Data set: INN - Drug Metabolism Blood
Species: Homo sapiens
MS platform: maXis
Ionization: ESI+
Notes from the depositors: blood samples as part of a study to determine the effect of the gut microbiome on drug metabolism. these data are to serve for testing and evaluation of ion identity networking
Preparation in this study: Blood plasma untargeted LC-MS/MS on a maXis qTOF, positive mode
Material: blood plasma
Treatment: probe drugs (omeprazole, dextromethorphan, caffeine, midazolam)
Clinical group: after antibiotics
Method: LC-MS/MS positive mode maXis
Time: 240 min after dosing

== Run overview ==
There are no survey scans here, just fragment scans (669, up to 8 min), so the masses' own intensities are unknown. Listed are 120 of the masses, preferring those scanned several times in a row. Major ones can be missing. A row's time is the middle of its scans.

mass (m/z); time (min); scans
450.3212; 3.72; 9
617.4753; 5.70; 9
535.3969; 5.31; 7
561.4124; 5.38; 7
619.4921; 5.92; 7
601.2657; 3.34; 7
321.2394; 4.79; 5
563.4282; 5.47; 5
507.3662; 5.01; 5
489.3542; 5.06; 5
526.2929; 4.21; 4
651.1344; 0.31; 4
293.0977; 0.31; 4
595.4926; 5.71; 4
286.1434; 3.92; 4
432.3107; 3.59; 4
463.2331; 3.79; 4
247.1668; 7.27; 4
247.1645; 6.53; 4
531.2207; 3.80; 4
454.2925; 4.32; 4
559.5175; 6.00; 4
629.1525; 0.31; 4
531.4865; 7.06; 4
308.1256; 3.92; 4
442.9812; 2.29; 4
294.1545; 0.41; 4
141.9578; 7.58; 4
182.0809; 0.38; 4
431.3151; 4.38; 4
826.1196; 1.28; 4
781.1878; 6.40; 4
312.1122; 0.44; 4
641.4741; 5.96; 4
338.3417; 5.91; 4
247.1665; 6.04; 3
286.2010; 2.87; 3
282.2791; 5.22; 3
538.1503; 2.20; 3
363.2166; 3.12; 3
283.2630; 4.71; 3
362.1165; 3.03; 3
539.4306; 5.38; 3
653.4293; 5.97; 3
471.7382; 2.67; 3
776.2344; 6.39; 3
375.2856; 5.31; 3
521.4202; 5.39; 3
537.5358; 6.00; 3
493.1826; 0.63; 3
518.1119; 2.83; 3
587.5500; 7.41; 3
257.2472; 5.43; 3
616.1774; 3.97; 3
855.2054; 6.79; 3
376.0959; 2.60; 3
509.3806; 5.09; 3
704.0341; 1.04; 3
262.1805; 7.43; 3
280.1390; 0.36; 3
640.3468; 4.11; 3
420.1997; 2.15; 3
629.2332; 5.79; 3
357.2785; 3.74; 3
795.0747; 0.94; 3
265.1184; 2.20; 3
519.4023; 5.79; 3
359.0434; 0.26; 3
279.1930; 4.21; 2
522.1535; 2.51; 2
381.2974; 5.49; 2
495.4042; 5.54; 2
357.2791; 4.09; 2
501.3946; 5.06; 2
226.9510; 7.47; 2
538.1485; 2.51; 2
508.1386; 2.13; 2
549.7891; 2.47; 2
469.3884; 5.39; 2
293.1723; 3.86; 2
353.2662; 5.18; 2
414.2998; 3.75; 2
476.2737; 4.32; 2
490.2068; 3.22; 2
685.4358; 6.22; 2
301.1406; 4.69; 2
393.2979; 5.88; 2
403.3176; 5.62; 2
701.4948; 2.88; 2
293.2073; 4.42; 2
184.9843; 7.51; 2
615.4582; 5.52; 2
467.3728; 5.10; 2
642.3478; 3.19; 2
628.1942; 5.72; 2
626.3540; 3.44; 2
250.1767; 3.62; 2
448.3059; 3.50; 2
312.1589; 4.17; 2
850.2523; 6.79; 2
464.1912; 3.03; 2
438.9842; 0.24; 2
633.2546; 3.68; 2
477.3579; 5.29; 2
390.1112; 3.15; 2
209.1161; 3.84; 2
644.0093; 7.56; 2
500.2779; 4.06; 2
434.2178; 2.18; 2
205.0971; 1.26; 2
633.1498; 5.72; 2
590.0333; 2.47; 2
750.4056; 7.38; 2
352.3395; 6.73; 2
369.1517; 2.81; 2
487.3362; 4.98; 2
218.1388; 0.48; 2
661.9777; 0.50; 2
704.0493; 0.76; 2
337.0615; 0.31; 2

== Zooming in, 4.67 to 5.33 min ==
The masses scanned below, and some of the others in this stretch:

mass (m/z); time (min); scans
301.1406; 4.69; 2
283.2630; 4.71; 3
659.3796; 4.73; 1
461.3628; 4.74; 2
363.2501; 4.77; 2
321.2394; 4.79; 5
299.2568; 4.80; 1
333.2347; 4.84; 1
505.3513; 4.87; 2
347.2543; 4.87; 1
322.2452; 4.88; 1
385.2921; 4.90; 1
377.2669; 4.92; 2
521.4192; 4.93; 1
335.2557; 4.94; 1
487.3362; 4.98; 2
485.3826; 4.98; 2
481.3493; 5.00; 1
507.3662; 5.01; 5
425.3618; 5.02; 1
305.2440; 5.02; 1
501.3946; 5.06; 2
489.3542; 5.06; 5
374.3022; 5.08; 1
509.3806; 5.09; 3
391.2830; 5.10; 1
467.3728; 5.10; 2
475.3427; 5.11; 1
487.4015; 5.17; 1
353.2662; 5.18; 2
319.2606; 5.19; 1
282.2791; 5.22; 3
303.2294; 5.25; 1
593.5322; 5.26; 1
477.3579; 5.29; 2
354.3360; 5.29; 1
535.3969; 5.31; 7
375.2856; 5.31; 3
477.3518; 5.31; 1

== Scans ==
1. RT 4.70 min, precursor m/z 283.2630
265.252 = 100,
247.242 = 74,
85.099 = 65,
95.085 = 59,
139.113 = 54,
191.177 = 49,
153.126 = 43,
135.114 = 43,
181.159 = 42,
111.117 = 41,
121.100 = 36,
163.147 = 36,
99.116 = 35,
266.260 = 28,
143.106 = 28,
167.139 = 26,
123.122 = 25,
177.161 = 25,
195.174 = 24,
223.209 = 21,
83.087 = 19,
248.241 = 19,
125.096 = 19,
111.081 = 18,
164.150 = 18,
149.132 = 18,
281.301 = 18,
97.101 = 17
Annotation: Composition C18H35O2+; not identified further. (p = 1.00). Class: Fatty Acyls.
Peaks: 83.087 = C6H11+ | 85.099 = C6H13+ | 95.085 = C7H11+ | 97.101 = C7H13+ | 99.116 = C7H15+ | 111.081 = C7H11O+ | 111.117 = C8H15+ | 121.100 = C9H13+ | 125.096 = C8H13O+ | 139.113 = C9H15O+ | 143.106 = C8H15O2+ | 149.132 = C11H17+ | 153.126 = C10H17O+ | 181.159 = C12H21O+ | 195.174 = C13H23O+ loss of C5H12O | 247.242 = C18H31+ loss of 2 H2O | 265.252 = C18H33O+ loss of H2O

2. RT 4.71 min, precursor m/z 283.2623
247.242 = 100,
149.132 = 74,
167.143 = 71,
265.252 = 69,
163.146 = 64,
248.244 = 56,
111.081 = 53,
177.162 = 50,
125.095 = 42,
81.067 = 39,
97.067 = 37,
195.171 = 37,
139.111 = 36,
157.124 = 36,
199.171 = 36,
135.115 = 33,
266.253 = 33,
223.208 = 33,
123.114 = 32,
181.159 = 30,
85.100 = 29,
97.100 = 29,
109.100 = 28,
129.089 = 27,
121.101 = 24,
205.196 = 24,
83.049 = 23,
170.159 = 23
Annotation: C18H35O2+; most likely C18H34O2 as [M+H]+. No structure assigned. (p = 0.81).
Peaks: 83.049 = C5H7O+ | 85.100 = C6H13+ | 97.100 = C7H13+ | 109.100 = C8H13+ | 111.081 = C7H11O+ | 121.101 = C9H13+ | 125.095 = C8H13O+ | 129.089 = C7H13O2+ | 135.115 = C10H15+ | 139.111 = C9H15O+ | 149.132 = C11H17+ | 167.143 = C11H19O+ | 181.159 = C12H21O+ | 195.171 = C13H23O+ loss of C5H12O | 205.196 = C15H25+ | 247.242 = C18H31+ loss of 2 H2O | 265.252 = C18H33O+ loss of H2O

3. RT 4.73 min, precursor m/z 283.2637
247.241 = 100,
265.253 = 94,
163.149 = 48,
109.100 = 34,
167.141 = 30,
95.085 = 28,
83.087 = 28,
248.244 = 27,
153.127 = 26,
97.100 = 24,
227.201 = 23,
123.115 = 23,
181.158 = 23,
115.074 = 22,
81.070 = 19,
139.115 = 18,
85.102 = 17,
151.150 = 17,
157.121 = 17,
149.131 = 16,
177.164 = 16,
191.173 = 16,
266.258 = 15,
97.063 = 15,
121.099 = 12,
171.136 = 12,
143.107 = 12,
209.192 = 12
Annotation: Composition C18H35O2+; not identified further. (p = 1.00).
Peaks: 81.070 = C6H9+ | 83.087 = C6H11+ | 85.102 = C6H13+ | 95.085 = C7H11+ | 97.063 = C6H9O+ | 97.100 = C7H13+ | 109.100 = C8H13+ | 115.074 = C6H11O2+ | 121.099 = C9H13+ | 123.115 = C9H15+ | 143.107 = C8H15O2+ | 149.131 = C11H17+ | 153.127 = C10H17O+ | 157.121 = C9H17O2+ | 167.141 = C11H19O+ | 171.136 = C10H19O2+ | 181.158 = C12H21O+ | 227.201 = C14H27O2+ loss of C4H8 | 247.241 = C18H31+ loss of 2 H2O | 265.253 = C18H33O+ loss of H2O

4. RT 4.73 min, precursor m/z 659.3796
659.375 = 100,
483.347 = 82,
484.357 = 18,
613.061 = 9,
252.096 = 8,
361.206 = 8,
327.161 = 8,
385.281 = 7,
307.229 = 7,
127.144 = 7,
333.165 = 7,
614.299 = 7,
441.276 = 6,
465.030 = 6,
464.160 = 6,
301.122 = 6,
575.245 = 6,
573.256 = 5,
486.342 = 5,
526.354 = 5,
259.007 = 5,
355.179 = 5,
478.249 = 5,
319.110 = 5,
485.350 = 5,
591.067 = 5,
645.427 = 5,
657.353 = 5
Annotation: Tentative composition C35H56NaO10+. A better scan would help confirm this. (p = 0.78).
Peaks: 441.276 = C22H42NaO7+ | 659.375 = C35H56NaO10+ (precursor)

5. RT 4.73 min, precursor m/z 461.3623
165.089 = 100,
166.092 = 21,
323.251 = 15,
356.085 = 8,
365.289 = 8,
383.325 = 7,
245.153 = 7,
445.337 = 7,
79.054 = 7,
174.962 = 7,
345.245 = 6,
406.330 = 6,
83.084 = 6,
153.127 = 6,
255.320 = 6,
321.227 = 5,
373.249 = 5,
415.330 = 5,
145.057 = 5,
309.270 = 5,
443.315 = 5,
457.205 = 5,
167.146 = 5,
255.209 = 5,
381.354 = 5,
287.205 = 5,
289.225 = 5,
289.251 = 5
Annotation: Tentatively 13'-carboxy-alpha-tocopherol, Cc1c(C)c2c(c(C)c1O)CCC(C)(CCCC(C)CCCC(C)CCCC(C)C(=O)O)O2 or a related isomer (C29H48O4, [M+H]+). A better scan would help confirm this. (p = 0.62).
Peaks: 79.054 = C6H7+ | 83.084 = C6H11+ | 153.127 = C10H17O+ | 165.089 = C10H13O2+ | 245.153 = C16H21O2+ | 255.209 = C19H27+ | 289.251 = C20H33O+ | 383.325 = C27H43O+ loss of C2H6O3

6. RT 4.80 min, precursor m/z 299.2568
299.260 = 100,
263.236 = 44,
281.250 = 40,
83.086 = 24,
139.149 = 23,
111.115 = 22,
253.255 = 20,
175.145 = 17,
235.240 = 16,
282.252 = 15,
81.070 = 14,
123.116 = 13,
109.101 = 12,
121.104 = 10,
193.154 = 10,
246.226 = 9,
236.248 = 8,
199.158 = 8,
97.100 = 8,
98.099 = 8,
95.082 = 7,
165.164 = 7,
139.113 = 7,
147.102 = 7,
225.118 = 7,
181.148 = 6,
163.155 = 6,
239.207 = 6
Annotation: Precursor loses 2 H2O to 263.236, CH2O2 + H2O to 235.240. Fragments with one fitting formula: 165.164 C12H21+, 163.155 C6H19N4O+, 139.149 C10H19+, 139.113 C9H15O+, 111.115 C8H15+, 97.100 C7H13+, 83.086 C6H11+. No formula scored well. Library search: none.

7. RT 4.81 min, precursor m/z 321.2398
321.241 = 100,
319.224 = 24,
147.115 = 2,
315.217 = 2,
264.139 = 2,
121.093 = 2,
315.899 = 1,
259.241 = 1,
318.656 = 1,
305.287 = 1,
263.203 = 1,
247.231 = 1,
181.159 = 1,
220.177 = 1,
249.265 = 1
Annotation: Composition C20H33O3+; not identified further. A better scan would help confirm this.

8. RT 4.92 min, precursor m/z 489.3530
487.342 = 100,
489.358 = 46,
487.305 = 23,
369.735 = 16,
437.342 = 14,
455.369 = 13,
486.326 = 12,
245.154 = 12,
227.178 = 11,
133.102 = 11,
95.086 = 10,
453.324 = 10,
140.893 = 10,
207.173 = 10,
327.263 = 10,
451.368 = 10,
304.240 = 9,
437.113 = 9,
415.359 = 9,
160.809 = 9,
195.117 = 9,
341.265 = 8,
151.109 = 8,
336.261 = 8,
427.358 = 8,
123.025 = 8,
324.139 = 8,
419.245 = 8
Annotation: Tentative composition C30H49O5+. A better scan would help confirm this.

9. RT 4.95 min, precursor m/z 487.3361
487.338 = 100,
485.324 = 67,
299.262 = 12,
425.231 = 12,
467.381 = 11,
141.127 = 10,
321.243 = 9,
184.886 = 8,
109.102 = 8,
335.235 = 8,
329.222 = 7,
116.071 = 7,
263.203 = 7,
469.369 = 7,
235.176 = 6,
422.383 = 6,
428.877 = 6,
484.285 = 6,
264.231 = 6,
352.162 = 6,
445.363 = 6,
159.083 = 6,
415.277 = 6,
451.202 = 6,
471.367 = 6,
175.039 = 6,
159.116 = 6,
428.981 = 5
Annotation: Tentative composition C28H48NaO5+. Another ion of the same compound would help confirm this.

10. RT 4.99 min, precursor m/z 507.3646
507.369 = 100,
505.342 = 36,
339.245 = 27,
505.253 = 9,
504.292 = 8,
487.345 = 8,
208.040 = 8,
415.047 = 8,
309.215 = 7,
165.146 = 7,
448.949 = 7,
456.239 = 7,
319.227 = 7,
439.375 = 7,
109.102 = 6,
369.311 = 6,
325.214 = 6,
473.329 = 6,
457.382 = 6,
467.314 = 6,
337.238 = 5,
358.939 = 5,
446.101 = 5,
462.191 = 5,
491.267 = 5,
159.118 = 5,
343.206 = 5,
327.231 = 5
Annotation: Tentative composition C28H52NaO6+. A better scan would help confirm this.

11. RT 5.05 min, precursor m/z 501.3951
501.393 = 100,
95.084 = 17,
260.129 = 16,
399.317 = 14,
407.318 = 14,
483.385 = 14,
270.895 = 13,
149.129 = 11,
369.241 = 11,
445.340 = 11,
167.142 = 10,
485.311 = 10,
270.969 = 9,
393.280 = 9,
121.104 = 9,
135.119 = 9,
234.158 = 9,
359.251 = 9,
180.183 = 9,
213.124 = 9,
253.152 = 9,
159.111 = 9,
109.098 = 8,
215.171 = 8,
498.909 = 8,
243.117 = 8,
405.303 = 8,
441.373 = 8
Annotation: Tentative composition C32H53O4+. A better scan would help confirm this.

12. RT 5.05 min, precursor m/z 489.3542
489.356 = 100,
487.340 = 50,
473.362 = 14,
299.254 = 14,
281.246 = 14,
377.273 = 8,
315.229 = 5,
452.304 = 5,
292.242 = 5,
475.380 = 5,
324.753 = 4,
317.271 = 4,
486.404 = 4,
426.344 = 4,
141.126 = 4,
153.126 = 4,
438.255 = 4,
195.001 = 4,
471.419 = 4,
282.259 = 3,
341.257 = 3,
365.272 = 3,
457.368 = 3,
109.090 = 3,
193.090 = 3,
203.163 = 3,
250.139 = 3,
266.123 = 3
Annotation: Composition C30H49O5+; not identified further. A better scan would help confirm this.

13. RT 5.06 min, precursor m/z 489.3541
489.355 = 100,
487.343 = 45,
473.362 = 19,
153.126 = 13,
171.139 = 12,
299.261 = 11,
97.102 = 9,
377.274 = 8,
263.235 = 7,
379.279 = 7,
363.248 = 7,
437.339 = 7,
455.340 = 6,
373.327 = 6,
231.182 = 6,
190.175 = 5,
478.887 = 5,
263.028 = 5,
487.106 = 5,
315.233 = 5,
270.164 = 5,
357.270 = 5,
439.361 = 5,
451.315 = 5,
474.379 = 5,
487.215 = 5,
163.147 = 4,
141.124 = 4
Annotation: Composition C30H49O5+; not identified further. A better scan would help confirm this.

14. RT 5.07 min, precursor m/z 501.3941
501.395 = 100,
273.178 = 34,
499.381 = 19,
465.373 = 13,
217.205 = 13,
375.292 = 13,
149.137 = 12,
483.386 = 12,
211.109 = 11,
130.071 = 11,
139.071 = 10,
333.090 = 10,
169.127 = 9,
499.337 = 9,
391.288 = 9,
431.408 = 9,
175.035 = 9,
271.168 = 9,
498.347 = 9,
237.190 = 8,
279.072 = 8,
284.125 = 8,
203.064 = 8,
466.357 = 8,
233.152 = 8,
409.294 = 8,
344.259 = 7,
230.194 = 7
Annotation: Tentative composition C32H53O4+. A better scan would help confirm this.

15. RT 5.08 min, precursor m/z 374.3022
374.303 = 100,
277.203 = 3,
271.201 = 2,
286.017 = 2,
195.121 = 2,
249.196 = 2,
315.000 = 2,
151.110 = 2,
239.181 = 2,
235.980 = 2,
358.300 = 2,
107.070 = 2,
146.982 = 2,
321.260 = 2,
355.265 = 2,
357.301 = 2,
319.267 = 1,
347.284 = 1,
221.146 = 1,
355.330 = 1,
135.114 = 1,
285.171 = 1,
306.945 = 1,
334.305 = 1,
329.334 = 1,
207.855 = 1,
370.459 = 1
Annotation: Tentative composition C22H41NNaO2+. Another ion of the same compound would help confirm this.

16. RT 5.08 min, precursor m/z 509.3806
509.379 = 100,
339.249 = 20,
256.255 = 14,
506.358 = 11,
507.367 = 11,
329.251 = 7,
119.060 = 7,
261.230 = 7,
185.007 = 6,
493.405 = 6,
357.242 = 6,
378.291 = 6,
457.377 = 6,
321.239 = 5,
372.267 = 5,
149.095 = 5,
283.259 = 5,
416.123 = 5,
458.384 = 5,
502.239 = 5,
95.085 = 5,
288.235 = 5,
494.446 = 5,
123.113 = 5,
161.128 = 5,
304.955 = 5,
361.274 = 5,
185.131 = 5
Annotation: Tentative composition C30H53O6+. A better scan would help confirm this.

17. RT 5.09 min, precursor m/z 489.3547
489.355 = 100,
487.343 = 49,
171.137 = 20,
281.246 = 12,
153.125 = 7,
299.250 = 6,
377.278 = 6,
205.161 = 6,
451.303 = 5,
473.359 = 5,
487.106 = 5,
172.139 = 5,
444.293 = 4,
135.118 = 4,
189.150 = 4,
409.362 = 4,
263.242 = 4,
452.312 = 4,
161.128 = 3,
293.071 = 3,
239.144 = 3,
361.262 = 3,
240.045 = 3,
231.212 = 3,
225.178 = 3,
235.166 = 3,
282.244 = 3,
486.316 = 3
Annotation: Composition C30H49O5+; not identified further. A better scan would help confirm this.

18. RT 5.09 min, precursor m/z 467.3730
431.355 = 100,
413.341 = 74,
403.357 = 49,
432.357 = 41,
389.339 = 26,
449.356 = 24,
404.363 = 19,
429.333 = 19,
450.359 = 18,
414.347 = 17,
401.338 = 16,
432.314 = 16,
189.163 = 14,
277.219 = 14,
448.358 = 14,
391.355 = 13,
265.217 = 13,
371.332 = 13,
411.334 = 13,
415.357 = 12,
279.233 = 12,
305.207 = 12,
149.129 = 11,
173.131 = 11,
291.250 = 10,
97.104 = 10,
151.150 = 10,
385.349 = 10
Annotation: Tentative composition C28H51O5+. (p = 0.55).
Peaks: 173.131 = C13H17+ | 189.163 = C14H21+ | 265.217 = C17H29O2+ | 279.233 = C18H31O2+ | 291.250 = C16H35O4+ | 371.332 = C26H43O+ | 389.339 = C26H45O2+ loss of C2H6O3 | 391.355 = C26H47O2+ loss of C2H4O3 | 401.338 = C27H45O2+ | 403.357 = C27H47O2+ loss of CH2O2 + H2O | 413.341 = C28H45O2+ loss of 3 H2O | 449.356 = C28H49O4+ loss of H2O

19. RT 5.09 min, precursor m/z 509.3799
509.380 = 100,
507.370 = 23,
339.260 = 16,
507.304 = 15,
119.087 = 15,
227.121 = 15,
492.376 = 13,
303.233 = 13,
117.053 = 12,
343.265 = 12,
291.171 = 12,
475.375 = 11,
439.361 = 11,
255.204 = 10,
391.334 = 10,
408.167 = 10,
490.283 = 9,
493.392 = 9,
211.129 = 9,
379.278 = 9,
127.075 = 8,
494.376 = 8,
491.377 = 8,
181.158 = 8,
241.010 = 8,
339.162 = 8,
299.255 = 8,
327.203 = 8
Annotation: Tentative composition C30H53O6+. A better scan would help confirm this.

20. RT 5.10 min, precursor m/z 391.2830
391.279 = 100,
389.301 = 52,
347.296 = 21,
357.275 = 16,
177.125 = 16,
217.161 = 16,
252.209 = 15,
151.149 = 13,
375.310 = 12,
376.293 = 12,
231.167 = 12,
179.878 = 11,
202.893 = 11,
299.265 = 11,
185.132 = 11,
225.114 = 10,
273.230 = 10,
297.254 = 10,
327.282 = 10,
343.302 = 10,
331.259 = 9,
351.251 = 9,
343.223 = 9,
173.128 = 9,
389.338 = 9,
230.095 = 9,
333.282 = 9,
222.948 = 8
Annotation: Precursor loses C2H4O2 to 331.259. Fragments with one fitting formula: 151.149 C11H19+. No formula scored well. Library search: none.

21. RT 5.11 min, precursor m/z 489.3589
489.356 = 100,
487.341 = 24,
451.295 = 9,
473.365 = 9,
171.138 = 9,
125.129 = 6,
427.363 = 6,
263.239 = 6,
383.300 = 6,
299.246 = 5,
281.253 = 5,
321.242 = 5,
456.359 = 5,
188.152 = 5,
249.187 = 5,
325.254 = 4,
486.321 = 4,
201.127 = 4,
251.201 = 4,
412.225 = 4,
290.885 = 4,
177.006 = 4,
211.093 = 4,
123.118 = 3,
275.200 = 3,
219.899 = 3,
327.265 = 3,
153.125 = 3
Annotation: Composition C30H49O5+; not identified further. A better scan would help confirm this.

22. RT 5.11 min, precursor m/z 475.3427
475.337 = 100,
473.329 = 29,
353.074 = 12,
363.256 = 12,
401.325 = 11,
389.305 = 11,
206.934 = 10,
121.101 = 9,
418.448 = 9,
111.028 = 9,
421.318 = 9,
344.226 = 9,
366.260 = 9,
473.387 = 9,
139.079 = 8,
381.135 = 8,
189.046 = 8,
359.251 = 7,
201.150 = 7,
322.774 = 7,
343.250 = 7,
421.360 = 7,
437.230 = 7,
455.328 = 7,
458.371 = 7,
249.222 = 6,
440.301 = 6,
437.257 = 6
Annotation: Tentative composition C29H47O5+. A better scan would help confirm this.

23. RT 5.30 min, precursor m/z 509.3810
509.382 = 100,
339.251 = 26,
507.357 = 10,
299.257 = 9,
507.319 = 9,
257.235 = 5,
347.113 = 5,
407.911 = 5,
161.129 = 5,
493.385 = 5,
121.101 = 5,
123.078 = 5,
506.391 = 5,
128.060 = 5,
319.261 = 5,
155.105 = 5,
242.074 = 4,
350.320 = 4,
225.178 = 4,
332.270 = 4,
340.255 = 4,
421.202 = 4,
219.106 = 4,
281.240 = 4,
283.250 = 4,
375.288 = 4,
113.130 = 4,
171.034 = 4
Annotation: Tentative composition C30H53O6+. A better scan would help confirm this.

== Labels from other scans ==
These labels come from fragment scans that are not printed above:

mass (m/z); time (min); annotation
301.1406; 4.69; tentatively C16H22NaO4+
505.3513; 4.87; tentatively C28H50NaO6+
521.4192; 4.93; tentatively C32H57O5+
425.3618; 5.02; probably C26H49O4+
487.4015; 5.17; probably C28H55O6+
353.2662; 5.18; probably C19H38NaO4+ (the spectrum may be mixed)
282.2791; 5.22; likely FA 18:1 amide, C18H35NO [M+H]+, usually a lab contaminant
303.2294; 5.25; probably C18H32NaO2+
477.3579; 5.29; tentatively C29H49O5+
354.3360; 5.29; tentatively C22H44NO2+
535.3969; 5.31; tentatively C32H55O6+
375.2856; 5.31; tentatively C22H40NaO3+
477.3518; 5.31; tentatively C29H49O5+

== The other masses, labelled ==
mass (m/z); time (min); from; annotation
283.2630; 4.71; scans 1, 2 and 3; probably C18H34O2 [M+H]+
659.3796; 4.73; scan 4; tentatively C35H56NaO10+
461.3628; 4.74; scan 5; tentatively 13'-carboxy-alpha-tocopherol or an isomer, C29H48O4 [M+H]+
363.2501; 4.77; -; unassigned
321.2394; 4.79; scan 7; probably C20H33O3+
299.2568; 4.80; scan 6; unassigned
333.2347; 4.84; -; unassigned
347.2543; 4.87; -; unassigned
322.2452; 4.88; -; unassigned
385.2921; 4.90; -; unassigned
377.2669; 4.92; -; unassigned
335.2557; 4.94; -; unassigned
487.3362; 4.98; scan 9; tentatively C28H48NaO5+
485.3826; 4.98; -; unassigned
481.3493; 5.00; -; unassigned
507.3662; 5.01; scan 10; tentatively C28H52NaO6+
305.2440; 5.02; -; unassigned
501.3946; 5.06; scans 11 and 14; tentatively C32H53O4+
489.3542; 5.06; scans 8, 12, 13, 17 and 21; tentatively C30H49O5+
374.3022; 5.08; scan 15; tentatively C22H41NNaO2+
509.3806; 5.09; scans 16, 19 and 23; tentatively C30H53O6+
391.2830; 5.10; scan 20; unassigned
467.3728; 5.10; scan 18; tentatively C28H51O5+
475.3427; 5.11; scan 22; tentatively C29H47O5+
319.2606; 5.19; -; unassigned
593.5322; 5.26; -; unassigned